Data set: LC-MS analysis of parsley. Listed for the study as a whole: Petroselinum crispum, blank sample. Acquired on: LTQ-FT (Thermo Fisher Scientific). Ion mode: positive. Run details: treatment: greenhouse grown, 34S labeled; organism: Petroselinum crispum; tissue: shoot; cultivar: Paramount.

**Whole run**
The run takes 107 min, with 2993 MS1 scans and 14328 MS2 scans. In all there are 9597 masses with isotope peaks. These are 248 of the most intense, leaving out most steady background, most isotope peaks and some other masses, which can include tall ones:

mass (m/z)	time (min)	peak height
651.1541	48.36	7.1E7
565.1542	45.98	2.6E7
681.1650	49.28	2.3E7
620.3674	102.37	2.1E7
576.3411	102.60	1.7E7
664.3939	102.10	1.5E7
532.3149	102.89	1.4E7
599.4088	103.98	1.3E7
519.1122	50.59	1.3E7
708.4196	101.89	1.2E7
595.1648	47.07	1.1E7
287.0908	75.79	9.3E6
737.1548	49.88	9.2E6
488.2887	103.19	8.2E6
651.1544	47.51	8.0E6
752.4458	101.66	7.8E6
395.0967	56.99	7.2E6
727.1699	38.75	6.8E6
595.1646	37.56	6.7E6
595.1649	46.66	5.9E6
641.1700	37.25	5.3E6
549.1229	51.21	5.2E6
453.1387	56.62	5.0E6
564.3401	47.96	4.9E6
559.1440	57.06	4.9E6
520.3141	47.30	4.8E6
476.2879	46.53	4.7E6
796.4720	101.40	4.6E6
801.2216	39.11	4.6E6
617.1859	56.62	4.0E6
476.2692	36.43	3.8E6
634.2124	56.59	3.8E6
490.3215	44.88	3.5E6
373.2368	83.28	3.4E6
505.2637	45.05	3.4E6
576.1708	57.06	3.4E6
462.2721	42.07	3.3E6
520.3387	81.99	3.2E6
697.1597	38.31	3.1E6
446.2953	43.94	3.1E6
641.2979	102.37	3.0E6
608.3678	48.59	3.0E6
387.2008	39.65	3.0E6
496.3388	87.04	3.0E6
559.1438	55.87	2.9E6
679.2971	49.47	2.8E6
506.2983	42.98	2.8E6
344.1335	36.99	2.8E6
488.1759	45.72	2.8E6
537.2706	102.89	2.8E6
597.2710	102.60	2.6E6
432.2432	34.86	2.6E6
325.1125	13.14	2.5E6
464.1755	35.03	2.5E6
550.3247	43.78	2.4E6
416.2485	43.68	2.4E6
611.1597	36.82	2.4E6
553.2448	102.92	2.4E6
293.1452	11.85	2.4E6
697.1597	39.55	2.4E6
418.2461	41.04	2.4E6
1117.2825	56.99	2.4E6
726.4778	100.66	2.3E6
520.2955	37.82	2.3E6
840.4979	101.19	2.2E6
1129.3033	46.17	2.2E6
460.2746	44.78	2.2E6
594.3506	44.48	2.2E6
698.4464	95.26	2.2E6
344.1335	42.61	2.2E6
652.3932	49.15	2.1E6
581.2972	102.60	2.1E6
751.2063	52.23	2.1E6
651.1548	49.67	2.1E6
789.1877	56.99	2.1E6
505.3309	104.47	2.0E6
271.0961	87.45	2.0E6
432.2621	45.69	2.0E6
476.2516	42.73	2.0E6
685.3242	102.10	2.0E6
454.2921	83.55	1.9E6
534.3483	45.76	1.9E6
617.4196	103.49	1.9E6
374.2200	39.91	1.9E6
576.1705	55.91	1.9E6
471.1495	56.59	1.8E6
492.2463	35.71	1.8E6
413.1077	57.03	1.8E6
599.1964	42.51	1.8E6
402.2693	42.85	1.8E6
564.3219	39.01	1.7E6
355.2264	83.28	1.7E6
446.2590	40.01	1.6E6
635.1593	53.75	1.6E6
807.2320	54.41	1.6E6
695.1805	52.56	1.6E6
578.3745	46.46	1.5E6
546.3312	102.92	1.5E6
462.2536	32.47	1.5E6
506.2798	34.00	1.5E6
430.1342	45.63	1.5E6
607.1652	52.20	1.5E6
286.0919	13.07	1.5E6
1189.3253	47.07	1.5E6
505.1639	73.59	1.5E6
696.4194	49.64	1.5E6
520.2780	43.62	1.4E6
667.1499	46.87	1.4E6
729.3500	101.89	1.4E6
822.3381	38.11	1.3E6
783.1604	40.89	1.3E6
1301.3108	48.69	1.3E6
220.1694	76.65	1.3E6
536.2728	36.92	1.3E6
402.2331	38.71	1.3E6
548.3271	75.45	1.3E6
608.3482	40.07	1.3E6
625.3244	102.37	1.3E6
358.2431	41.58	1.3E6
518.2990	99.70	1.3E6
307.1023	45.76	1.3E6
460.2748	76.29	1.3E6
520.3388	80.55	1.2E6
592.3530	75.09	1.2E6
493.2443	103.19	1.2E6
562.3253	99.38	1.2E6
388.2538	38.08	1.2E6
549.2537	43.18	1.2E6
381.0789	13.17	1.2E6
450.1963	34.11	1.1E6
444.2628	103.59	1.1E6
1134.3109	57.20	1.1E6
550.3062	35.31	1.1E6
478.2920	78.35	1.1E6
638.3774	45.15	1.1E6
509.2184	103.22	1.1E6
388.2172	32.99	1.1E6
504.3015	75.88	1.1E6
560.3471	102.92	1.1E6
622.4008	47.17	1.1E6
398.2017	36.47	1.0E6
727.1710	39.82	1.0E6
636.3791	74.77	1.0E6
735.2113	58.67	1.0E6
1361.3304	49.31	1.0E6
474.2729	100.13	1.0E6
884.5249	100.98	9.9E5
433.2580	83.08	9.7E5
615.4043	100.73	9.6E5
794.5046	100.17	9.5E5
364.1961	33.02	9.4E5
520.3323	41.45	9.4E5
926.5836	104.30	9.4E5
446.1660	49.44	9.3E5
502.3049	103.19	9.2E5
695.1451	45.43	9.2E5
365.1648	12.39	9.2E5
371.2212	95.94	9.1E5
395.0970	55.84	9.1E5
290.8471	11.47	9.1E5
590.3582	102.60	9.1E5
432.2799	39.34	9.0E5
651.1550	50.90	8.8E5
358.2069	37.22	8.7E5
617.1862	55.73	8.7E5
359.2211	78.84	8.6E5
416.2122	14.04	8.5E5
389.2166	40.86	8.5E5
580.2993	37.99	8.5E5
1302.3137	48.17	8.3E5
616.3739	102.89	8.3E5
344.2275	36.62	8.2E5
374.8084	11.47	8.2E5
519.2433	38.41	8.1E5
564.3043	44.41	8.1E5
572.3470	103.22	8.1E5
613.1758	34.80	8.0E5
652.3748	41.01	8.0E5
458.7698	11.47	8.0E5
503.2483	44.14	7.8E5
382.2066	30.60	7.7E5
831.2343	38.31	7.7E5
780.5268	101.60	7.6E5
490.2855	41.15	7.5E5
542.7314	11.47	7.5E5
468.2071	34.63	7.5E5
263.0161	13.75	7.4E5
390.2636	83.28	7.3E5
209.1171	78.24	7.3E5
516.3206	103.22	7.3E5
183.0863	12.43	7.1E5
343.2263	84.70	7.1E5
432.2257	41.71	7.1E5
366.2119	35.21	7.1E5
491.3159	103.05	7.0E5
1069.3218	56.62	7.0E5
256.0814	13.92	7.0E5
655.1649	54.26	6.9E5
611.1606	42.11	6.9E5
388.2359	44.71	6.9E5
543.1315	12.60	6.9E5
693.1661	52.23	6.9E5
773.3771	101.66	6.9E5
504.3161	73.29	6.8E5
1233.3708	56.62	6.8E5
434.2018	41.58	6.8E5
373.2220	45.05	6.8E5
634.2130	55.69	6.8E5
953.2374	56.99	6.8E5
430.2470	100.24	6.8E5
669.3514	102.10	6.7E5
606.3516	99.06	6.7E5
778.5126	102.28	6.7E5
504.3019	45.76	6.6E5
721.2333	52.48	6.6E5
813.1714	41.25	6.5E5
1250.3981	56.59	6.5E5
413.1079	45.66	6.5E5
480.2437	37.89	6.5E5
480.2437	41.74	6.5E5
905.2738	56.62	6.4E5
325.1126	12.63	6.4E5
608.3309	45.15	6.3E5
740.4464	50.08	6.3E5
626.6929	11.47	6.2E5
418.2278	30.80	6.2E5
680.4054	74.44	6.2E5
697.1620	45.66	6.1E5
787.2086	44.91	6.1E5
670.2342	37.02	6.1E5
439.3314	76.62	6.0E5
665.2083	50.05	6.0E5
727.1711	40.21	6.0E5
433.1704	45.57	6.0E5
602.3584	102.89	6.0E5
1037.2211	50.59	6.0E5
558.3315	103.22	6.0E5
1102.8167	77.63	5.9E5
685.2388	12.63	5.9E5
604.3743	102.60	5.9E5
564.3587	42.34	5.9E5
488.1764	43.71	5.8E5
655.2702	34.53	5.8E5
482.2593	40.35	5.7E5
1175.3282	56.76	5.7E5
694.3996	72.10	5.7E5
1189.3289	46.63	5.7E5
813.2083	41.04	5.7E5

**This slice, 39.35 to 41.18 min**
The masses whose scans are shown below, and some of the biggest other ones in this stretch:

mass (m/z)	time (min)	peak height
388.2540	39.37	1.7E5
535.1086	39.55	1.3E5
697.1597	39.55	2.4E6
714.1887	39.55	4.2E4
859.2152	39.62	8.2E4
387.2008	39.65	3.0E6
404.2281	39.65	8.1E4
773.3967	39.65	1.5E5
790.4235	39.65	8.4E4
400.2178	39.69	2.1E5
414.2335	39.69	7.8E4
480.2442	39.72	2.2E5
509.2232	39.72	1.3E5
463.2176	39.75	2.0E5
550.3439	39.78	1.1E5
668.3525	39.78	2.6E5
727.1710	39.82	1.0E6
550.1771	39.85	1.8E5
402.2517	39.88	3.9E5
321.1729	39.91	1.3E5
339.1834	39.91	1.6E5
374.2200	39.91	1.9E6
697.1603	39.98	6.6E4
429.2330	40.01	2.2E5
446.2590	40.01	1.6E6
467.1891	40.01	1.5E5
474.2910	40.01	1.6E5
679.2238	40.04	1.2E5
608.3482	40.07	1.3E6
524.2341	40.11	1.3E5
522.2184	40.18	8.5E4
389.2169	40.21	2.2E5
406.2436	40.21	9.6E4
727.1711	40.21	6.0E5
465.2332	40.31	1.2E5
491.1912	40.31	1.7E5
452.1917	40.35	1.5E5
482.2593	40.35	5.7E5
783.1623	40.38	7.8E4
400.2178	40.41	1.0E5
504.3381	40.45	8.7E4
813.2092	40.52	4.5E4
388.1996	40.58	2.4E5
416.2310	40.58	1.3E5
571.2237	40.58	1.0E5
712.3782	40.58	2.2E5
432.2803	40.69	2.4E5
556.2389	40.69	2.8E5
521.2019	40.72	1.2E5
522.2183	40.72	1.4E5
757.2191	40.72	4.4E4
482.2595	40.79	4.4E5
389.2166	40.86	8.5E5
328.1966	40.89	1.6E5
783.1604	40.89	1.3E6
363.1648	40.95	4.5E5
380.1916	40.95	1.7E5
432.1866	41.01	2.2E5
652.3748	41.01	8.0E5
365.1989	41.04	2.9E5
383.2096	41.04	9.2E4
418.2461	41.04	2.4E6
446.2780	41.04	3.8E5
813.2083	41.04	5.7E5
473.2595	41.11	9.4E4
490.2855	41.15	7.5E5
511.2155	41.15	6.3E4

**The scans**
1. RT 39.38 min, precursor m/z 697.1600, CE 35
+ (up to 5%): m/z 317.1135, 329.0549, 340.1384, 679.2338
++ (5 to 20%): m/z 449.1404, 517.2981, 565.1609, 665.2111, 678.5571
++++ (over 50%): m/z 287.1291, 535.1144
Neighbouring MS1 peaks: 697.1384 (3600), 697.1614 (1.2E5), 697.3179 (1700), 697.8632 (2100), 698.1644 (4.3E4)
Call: C30H33O19+; most likely C30H32O19 as [M+H]+. No structure assigned. A better scan would help confirm this.
Peak assignments: 449.1404: C29H21O5+ | 287.1291: C17H19O4+
Candidates for C30H33O19 [M]+, with the chance of each: Cyanidin 3-(6''-malonylglucoside)-5-glucoside, O=C(O)CC(=O)OCC1OC(Oc2cc3c(OC4OC(CO)C(O)C(O)C4O)cc(O)cc3[o+]c2-c2ccc(O)c(O)c2)C(O)C(O)C1O 10% | other 90%

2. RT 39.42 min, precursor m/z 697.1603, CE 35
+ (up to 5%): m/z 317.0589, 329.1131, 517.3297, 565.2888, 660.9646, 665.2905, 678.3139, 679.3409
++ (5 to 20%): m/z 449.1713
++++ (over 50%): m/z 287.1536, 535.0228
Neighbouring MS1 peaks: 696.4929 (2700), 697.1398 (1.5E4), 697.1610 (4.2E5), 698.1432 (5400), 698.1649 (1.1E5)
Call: Composition C30H33O19+; not identified further. A better scan would help confirm this. Much of the strong signal is not assigned to this ion.

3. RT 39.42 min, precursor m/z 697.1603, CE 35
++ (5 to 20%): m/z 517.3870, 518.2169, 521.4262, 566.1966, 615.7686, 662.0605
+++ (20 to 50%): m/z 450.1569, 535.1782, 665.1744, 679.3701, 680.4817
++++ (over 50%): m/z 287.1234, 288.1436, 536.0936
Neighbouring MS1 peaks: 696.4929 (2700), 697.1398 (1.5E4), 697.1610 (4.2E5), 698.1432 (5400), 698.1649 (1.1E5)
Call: Composition C30H33O19+; not identified further. A better scan would help confirm this. Much of the strong signal is not assigned to this ion.

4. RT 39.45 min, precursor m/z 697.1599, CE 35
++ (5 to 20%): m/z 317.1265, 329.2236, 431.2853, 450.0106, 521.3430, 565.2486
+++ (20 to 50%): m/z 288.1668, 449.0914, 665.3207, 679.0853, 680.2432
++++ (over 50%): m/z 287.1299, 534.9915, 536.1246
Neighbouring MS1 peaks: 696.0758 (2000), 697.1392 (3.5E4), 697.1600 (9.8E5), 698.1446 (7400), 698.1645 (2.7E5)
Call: Composition C30H33O19+; not identified further. A better scan would help confirm this.

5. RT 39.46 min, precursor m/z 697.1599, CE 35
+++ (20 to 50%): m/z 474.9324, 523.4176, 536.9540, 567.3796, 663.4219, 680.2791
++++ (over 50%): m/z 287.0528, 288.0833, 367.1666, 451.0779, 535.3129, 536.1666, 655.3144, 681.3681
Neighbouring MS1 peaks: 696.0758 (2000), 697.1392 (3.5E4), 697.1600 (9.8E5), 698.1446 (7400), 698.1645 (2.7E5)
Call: Composition C30H33O19+; not identified further. A better scan would help confirm this. Much of the strong signal is not assigned to this ion.

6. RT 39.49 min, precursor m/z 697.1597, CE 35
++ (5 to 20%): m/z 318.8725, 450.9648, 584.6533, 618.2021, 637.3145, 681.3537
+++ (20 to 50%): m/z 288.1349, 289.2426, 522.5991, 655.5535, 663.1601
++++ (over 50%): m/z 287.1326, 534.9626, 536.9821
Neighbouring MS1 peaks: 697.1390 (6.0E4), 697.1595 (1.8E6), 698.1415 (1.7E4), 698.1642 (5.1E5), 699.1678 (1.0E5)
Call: Composition C30H33O19+; not identified further. A better scan would help confirm this. Much of the strong signal is not assigned to this ion.

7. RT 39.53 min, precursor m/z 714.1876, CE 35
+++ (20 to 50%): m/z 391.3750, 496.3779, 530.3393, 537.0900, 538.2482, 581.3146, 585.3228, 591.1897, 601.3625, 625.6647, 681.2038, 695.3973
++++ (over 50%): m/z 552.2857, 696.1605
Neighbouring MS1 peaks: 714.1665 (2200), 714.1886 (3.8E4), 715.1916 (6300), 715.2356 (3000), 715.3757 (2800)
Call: Composition C30H36NO19+; not identified further. This ion alone may not settle the call. Much of the strong signal is not assigned to this ion.

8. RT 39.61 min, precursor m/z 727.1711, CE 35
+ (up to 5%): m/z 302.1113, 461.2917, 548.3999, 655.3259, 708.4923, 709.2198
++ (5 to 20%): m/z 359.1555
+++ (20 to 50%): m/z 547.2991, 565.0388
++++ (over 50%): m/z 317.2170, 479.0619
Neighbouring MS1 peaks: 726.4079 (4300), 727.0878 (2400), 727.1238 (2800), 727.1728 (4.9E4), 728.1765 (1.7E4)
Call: Best ion formula, uncertain: C31H35O20+. A better scan would help confirm this. Much of the strong signal is not assigned to this ion.

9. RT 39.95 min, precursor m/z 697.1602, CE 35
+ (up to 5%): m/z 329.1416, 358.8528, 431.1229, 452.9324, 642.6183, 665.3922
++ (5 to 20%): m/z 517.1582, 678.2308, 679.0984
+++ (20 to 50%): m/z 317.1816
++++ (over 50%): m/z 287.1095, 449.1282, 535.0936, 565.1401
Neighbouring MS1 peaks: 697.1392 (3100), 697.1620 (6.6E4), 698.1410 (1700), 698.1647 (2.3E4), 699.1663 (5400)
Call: Best ion formula, uncertain: C30H33O19+. A better scan would help confirm this.
Peak assignments: 565.1401: C22H29O17+ loss of C8H4O2 | 535.0936: C20H23O17+ loss of C10H10O2 | 449.1282: C18H25O13+
Candidates for C30H33O19 [M]+, with the chance of each: Cyanidin 3-(6''-malonylglucoside)-5-glucoside, O=C(O)CC(=O)OCC1OC(Oc2cc3c(OC4OC(CO)C(O)C(O)C4O)cc(O)cc3[o+]c2-c2ccc(O)c(O)c2)C(O)C(O)C1O 9% | O=C(O)CC(=O)OCC1OC(Oc2cc3c(O)cc(O)cc3[o+]c2-c2ccc(O)c(OC3OC(CO)C(O)C(O)C3O)c2)C(O)C(O)C1O 3% | other 88%

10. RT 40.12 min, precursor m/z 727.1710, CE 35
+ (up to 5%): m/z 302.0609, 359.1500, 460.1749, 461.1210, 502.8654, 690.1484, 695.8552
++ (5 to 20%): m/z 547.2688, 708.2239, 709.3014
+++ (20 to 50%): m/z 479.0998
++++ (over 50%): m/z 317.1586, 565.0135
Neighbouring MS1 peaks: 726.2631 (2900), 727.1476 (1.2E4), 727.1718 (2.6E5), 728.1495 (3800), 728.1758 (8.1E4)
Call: Best ion formula, uncertain: C31H35O20+. A better scan would help confirm this.

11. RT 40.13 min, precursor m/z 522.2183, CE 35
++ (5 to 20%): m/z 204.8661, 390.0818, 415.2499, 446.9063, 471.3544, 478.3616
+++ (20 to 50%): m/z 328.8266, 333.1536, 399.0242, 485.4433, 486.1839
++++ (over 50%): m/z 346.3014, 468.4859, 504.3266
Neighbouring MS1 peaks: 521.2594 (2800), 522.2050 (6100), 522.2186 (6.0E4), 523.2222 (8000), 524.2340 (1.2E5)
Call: Best ion formula, uncertain: C22H36NO13+. A better scan would help confirm this. Much of the strong signal is not assigned to this ion.

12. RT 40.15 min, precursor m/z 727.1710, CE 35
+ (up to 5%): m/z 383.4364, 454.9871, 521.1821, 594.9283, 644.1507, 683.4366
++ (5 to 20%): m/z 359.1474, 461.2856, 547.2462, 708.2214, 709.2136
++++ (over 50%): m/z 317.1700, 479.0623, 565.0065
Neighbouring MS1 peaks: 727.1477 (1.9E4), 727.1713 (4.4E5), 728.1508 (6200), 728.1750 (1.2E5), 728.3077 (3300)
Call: Best ion formula, uncertain: C31H35O20+. A better scan would help confirm this. Much of the strong signal is not assigned to this ion.

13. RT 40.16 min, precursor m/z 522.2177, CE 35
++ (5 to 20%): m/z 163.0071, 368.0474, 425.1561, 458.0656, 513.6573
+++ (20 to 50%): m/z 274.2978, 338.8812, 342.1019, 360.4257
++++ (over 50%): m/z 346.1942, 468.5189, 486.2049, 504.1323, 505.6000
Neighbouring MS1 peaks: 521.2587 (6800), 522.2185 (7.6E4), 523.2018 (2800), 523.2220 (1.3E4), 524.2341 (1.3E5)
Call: Best ion formula, uncertain: C22H36NO13+. A better scan would help confirm this. Much of the strong signal is not assigned to this ion.

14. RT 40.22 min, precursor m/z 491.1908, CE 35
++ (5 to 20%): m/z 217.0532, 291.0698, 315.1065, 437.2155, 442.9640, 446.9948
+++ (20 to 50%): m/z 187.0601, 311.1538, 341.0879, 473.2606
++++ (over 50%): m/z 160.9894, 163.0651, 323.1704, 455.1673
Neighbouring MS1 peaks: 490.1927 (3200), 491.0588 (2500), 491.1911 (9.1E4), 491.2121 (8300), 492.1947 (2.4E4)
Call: Formula candidates: C24H29F2N4O3S+, score 0.27.

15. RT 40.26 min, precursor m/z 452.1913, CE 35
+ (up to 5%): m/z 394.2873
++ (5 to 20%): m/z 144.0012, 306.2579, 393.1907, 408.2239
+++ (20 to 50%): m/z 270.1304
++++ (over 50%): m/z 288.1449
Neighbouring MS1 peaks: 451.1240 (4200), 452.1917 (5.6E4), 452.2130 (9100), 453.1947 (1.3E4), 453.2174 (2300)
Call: Formula candidates: C22H30NO9+, score 0.62. Under C22H30NO9+: assigned product ions: 393.1907 C21H29O7+, 288.1449 C13H22NO6+.

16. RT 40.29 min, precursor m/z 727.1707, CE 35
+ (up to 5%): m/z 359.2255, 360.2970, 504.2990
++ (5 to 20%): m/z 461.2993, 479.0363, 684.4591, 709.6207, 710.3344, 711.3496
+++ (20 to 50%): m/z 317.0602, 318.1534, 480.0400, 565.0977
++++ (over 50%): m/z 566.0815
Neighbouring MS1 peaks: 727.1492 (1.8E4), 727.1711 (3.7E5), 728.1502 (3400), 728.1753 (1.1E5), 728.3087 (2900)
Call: Best ion formula, uncertain: C31H35O20+. A better scan would help confirm this. Much of the strong signal is not assigned to this ion.

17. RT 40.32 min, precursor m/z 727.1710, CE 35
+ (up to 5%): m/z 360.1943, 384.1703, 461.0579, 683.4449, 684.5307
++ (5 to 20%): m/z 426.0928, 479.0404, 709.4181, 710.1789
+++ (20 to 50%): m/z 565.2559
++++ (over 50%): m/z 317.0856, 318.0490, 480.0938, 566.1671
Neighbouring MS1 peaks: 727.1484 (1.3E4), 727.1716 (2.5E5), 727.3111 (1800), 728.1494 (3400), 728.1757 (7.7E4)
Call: Best ion formula, uncertain: C31H35O20+. A better scan would help confirm this.

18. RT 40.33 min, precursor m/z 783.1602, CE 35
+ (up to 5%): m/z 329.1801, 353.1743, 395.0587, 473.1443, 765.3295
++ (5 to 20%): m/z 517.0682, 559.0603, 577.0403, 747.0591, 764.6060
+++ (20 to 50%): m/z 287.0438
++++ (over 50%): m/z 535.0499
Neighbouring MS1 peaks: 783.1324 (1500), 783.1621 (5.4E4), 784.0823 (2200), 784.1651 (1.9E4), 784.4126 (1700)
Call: Best ion formula, uncertain: C33H35O22+. A better scan would help confirm this. Much of the strong signal is not assigned to this ion.

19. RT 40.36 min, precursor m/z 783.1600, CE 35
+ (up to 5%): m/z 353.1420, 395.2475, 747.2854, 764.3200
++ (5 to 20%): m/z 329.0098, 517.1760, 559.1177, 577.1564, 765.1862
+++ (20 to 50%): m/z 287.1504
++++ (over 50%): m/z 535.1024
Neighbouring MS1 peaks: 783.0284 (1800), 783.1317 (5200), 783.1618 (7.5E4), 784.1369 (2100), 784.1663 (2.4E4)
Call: Best ion formula, uncertain: C33H35O22+. A better scan would help confirm this.

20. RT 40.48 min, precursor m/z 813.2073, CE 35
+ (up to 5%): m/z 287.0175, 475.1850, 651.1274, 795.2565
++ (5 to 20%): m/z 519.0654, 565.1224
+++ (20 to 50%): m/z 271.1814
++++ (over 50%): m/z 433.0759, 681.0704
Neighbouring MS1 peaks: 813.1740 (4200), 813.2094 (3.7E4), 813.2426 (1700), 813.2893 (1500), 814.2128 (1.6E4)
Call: Composition C35H41O22+; not identified further. A better scan would help confirm this. Much of the strong signal is not assigned to this ion.

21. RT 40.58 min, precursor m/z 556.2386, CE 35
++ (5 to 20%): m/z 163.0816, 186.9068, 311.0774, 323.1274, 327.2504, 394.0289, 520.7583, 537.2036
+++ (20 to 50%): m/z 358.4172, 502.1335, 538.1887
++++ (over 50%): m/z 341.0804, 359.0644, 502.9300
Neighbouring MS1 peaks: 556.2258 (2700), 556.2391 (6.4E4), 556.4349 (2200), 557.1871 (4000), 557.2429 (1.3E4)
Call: Best ion formula, uncertain: C26H38NO12+. A better scan would help confirm this. Much of the strong signal is not assigned to this ion.

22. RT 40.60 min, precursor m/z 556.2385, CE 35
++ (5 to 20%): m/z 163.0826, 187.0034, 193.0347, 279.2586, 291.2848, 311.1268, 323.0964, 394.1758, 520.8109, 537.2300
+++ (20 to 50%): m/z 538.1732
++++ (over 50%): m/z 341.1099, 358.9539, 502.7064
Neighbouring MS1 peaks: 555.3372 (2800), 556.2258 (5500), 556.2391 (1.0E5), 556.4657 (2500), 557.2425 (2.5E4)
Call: Best ion formula, uncertain: C26H38NO12+. A better scan would help confirm this. Much of the strong signal is not assigned to this ion.

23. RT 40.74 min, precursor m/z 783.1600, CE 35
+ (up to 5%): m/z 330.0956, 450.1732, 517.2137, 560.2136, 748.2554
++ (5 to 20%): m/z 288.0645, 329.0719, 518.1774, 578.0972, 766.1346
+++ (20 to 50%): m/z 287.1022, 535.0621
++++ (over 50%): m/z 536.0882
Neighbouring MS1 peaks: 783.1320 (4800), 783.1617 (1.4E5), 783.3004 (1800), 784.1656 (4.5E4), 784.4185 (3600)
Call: Best ion formula, uncertain: C33H35O22+. A better scan would help confirm this.

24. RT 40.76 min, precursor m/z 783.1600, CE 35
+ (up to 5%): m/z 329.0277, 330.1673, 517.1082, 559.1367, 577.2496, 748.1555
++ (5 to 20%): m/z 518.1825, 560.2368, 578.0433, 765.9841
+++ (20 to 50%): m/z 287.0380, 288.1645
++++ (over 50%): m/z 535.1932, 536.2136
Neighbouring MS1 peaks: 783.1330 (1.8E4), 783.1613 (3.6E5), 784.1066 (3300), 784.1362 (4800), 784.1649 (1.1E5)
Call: Best ion formula, uncertain: C33H35O22+. A better scan would help confirm this. Much of the strong signal is not assigned to this ion.

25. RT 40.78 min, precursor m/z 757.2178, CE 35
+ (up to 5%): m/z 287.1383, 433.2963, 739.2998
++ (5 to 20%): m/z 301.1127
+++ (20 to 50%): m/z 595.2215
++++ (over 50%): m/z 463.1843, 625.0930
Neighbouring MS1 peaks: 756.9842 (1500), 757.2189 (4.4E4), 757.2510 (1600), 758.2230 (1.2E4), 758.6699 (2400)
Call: Formula candidates: C27H42N4O19P+, score 0.11.

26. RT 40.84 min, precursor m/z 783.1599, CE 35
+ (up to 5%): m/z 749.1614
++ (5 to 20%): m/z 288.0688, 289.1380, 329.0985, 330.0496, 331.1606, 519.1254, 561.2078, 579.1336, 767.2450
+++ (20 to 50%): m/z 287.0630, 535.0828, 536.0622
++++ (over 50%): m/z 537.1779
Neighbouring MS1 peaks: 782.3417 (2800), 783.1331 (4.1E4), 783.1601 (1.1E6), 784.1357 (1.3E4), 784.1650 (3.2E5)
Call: C33H35O22+; most likely C33H34O22 as [M+H]+. No structure assigned. A better scan would help confirm this.
Peak assignments: 579.1336: C26H27O15+ | 537.1779: C29H29O10+ | 536.0622: C19H20O18+•
Candidates, with the chance of each: O=C(O)CC(=O)OCC1OC(Oc2cc(O)c3c(=O)cc(-c4ccc(O)c(OC5OC(COC(=O)CC(=O)O)C(O)C(O)C5O)c4)oc3c2)C(O)C(O)C1O as [M+H]+ (in silico) 6% | O=C(O)CC(=O)OCC1OC(Oc2cc3c(OC4OC(COC(=O)CC(=O)O)C(O)C(O)C4O)cc(O)cc3[o+]c2-c2ccc(O)c(O)c2)C(O)C(O)C1O as [M]+ 5% | other 89%

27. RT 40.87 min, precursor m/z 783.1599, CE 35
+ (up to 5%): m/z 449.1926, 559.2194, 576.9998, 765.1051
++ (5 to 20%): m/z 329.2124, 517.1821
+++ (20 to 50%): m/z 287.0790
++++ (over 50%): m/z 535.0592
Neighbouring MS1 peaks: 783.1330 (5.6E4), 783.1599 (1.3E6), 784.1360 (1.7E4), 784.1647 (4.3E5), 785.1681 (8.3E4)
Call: Best ion formula, uncertain: C33H35O22+. A better scan would help confirm this.

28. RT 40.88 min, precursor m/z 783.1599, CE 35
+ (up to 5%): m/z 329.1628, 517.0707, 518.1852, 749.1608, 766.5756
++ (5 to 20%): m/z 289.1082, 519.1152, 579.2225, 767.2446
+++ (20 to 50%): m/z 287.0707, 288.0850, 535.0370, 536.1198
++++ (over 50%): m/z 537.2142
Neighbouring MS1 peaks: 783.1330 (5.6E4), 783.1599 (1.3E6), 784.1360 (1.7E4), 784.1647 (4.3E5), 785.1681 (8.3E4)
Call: C33H35O22+; most likely C33H34O22 as [M+H]+. No structure assigned. A better scan would help confirm this.
Peak assignments: 535.0370: C22H15O16+ | 519.1152: C24H23O13+ | 289.1082: C16H17O5+ | 288.0850: C12H16O8+• | 287.0707: C19H11O3+
Candidates, with the chance of each: O=C(O)CC(=O)OCC1OC(Oc2cc(O)c3c(=O)cc(-c4ccc(O)c(OC5OC(COC(=O)CC(=O)O)C(O)C(O)C5O)c4)oc3c2)C(O)C(O)C1O as [M+H]+ (in silico) 6% | O=C(O)CC(=O)OCC1OC(Oc2cc3c(OC4OC(COC(=O)CC(=O)O)C(O)C(O)C4O)cc(O)cc3[o+]c2-c2ccc(O)c(O)c2)C(O)C(O)C1O as [M]+ 5% | other 89%

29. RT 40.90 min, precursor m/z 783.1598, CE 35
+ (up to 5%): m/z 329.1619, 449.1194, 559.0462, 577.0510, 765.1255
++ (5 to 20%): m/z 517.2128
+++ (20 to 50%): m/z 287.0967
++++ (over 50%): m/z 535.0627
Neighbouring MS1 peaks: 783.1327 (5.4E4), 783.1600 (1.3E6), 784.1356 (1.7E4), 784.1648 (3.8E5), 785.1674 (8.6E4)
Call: Best ion formula, uncertain: C33H35O22+. A better scan would help confirm this. Much of the strong signal is not assigned to this ion.

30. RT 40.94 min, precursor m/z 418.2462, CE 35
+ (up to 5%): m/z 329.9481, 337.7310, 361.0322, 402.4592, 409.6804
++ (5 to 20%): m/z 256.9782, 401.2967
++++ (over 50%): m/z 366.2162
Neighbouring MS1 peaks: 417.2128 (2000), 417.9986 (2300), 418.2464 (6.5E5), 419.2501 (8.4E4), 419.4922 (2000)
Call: Formula candidates: C19H37N3O5P+, score 0.37.

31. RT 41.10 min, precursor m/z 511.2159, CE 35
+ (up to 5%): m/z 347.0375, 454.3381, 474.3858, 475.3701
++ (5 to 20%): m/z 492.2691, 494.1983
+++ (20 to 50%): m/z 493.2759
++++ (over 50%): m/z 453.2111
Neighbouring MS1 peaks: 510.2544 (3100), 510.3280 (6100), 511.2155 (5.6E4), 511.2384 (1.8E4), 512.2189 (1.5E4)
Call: Formula candidates: C25H35O11+, score 0.11.

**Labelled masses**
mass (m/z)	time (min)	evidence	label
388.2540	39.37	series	probably a PEG-type polymer or detergent, one of a series 44.026 Da apart in neutral mass
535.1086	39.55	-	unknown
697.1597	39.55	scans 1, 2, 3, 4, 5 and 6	probably C30H32O19 [M+H]+
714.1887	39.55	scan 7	probably C30H36NO19+ (the spectrum may be mixed)
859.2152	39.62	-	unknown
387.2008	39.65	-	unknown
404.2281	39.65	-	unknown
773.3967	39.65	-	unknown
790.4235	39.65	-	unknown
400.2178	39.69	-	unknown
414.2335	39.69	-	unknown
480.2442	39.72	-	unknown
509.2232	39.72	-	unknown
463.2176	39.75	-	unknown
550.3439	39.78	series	probably a PEG-type polymer or detergent, one of a series 44.026 Da apart in neutral mass
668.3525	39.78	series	probably a PEG-type polymer or detergent, one of a series 44.026 Da apart in neutral mass
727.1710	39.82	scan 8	tentatively C31H35O20+ (the spectrum may be mixed)
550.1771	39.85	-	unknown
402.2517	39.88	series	probably a PEG-type polymer or detergent, one of a series 44.026 Da apart in neutral mass
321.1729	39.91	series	probably a PEG-type polymer or detergent, one of a series 44.026 Da apart in neutral mass
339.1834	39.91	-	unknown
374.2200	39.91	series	probably a PEG-type polymer or detergent, one of a series 44.026 Da apart in neutral mass
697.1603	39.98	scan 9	tentatively C30H33O19+
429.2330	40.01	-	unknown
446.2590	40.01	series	probably a PEG-type polymer or detergent, one of a series 44.026 Da apart in neutral mass
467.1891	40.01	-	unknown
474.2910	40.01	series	probably a PEG-type polymer or detergent, one of a series 44.026 Da apart in neutral mass
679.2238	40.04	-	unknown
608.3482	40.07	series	probably a PEG-type polymer or detergent, one of a series 44.026 Da apart in neutral mass
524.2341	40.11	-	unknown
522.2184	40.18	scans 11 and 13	tentatively C22H36NO13+ (the spectrum may be mixed)
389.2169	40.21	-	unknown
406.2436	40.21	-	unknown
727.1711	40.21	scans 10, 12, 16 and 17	tentatively C31H35O20+
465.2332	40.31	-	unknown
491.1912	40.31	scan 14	unknown
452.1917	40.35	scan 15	unknown
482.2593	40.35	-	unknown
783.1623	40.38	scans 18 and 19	tentatively C33H35O22+ (the spectrum may be mixed)
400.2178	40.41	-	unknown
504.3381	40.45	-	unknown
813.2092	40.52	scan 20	probably C35H41O22+ (the spectrum may be mixed)
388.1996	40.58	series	probably a PEG-type polymer or detergent, one of a series 44.026 Da apart in neutral mass
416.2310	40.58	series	probably a PEG-type polymer or detergent, one of a series 44.026 Da apart in neutral mass
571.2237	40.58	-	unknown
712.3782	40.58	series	probably a PEG-type polymer or detergent, one of a series 44.026 Da apart in neutral mass
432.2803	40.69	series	probably a PEG-type polymer or detergent, one of a series 44.026 Da apart in neutral mass
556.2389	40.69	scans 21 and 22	tentatively C26H38NO12+ (the spectrum may be mixed)
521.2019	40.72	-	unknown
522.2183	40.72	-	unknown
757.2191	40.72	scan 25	unknown
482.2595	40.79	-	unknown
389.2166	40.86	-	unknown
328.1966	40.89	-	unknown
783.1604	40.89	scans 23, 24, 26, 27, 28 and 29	probably C33H34O22 [M+H]+
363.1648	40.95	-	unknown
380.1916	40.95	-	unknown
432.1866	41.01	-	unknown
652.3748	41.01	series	probably a PEG-type polymer or detergent, one of a series 44.026 Da apart in neutral mass
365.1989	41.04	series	probably a PEG-type polymer or detergent, one of a series 44.026 Da apart in neutral mass
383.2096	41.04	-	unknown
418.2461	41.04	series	probably a PEG-type polymer or detergent, one of a series 44.026 Da apart in neutral mass
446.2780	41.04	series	probably a PEG-type polymer or detergent, one of a series 44.026 Da apart in neutral mass
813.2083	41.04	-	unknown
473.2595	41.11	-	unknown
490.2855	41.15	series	probably a PEG-type polymer or detergent, one of a series 44.026 Da apart in neutral mass
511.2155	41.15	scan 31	unknown